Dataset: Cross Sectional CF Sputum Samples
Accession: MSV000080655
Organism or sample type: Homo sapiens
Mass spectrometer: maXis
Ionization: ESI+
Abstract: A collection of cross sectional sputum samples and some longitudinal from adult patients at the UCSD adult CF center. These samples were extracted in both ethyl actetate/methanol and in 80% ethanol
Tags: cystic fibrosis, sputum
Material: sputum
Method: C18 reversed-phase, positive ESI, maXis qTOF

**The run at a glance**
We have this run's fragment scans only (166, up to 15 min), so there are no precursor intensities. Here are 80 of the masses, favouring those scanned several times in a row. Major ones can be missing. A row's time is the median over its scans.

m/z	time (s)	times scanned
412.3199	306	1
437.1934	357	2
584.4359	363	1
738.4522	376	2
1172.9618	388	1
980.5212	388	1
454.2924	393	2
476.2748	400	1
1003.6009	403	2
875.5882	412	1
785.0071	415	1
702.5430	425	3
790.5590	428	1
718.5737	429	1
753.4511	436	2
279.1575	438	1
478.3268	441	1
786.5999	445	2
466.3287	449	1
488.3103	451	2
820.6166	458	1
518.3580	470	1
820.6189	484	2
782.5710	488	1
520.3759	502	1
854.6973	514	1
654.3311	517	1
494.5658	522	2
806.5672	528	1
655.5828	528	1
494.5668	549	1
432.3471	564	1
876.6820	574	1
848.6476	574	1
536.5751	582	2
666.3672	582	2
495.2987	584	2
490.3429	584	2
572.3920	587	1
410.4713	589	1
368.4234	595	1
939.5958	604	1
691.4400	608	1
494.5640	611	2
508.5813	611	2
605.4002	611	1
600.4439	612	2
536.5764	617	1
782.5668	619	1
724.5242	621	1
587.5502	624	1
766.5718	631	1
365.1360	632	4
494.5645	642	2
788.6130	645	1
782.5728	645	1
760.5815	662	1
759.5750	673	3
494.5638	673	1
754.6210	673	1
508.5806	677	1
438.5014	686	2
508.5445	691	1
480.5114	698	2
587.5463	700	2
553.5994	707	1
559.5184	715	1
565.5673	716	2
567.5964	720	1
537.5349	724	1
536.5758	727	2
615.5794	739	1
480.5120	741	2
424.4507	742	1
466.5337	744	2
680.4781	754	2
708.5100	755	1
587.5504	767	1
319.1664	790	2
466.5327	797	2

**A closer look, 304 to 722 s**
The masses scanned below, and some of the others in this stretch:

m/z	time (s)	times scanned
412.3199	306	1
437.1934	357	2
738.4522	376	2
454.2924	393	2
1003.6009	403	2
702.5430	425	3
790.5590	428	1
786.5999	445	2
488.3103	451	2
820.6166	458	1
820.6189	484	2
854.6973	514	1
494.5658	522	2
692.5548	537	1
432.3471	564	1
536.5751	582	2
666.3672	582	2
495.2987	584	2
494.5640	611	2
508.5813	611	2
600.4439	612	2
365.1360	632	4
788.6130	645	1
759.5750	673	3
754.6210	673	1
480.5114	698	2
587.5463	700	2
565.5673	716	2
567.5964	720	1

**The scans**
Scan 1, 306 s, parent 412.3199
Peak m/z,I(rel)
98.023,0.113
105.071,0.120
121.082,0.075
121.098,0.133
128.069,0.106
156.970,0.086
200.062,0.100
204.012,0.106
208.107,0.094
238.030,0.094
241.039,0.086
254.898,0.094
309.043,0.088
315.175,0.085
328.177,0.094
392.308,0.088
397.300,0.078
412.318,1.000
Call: Tentative composition C27H42NO2+.

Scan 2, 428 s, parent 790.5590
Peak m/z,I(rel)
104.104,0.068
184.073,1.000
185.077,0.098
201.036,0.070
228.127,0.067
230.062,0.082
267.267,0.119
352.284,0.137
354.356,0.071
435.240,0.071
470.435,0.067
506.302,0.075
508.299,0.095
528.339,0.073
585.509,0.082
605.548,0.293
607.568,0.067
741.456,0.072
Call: Tentative composition C42H81NO10P+.

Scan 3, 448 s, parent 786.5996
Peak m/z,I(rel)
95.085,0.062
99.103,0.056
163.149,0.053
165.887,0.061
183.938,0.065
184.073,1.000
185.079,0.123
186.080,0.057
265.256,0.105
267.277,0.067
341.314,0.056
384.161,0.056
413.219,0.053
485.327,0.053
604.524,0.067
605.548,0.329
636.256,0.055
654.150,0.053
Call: Composition C44H85NO8P+; not identified further.

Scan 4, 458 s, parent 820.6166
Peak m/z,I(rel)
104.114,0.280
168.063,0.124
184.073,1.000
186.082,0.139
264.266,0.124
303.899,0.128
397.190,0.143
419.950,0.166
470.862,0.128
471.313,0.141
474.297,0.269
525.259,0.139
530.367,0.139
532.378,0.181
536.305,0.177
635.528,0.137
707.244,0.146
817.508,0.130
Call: Level 3: PC O-40:6 | C48H86NO7P | [M+H]+. Only the total of carbons and double bonds is known.

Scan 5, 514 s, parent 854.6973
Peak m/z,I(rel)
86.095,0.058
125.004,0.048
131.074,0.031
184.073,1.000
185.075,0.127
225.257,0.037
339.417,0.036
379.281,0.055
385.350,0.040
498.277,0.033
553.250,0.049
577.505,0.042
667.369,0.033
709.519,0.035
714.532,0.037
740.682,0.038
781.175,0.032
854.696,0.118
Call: Lipid: PC O-42:3 (C50H96NO7P, [M+H]+). Sum composition; the individual chains are not resolved.

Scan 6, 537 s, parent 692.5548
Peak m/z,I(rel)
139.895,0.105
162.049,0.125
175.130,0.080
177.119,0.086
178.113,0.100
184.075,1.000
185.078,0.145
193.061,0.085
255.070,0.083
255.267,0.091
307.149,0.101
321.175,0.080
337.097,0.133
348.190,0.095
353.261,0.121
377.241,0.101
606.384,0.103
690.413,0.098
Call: ether phosphatidylcholine; PC O-30:0; C38H78NO7P; [M+H]+.

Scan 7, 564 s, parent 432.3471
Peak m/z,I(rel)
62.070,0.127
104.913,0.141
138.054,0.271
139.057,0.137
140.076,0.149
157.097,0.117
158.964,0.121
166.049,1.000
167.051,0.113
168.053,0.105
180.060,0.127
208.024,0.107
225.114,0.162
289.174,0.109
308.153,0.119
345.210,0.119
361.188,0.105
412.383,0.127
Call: Composition C27H46NO3+; not identified further. Much of the strong signal is not assigned to this ion.

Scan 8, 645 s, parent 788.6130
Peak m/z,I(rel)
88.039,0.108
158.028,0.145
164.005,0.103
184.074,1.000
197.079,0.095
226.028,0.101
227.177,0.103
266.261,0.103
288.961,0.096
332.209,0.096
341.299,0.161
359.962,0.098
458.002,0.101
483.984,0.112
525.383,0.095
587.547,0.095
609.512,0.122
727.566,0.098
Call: phosphatidylcholine; PC 36:1; C44H86NO8P; [M+H]+. Sum composition; the individual chains are not resolved.

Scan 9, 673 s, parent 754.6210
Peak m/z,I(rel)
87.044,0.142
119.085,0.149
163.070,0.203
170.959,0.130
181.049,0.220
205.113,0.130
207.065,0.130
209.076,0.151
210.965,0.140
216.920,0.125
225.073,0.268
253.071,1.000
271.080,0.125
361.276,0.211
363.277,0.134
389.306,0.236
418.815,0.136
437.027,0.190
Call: Small ions: 119.085 C9H11+, 87.044 C4H7O2+.

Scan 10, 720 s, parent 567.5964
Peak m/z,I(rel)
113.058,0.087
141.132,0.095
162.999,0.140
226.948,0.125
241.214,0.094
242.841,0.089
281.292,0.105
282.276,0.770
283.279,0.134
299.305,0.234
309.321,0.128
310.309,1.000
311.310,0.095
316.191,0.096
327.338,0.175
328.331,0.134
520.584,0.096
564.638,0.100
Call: No annotation.

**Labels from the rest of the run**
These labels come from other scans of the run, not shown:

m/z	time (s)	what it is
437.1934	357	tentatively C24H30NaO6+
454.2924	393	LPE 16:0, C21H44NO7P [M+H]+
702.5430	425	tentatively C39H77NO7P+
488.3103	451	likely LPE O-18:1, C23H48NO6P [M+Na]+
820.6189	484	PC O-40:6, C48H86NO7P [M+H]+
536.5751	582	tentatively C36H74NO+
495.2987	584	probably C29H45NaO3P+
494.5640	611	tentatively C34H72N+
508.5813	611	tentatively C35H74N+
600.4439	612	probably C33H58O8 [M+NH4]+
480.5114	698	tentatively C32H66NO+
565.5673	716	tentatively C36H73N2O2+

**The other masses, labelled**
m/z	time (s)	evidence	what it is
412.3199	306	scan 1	tentatively C27H42NO2+
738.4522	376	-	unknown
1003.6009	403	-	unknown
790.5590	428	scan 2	tentatively C42H81NO10P+
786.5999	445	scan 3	C44H85NO8P+
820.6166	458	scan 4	PC O-40:6, C48H86NO7P [M+H]+
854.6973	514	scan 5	PC O-42:3, C50H96NO7P [M+H]+
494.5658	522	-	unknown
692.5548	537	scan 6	PC O-30:0, C38H78NO7P [M+H]+
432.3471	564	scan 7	probably C27H46NO3+ (the spectrum may be mixed)
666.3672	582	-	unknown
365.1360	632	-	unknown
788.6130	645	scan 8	PC 36:1, C44H86NO8P [M+H]+
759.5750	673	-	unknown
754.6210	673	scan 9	unknown
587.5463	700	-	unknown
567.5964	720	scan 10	unknown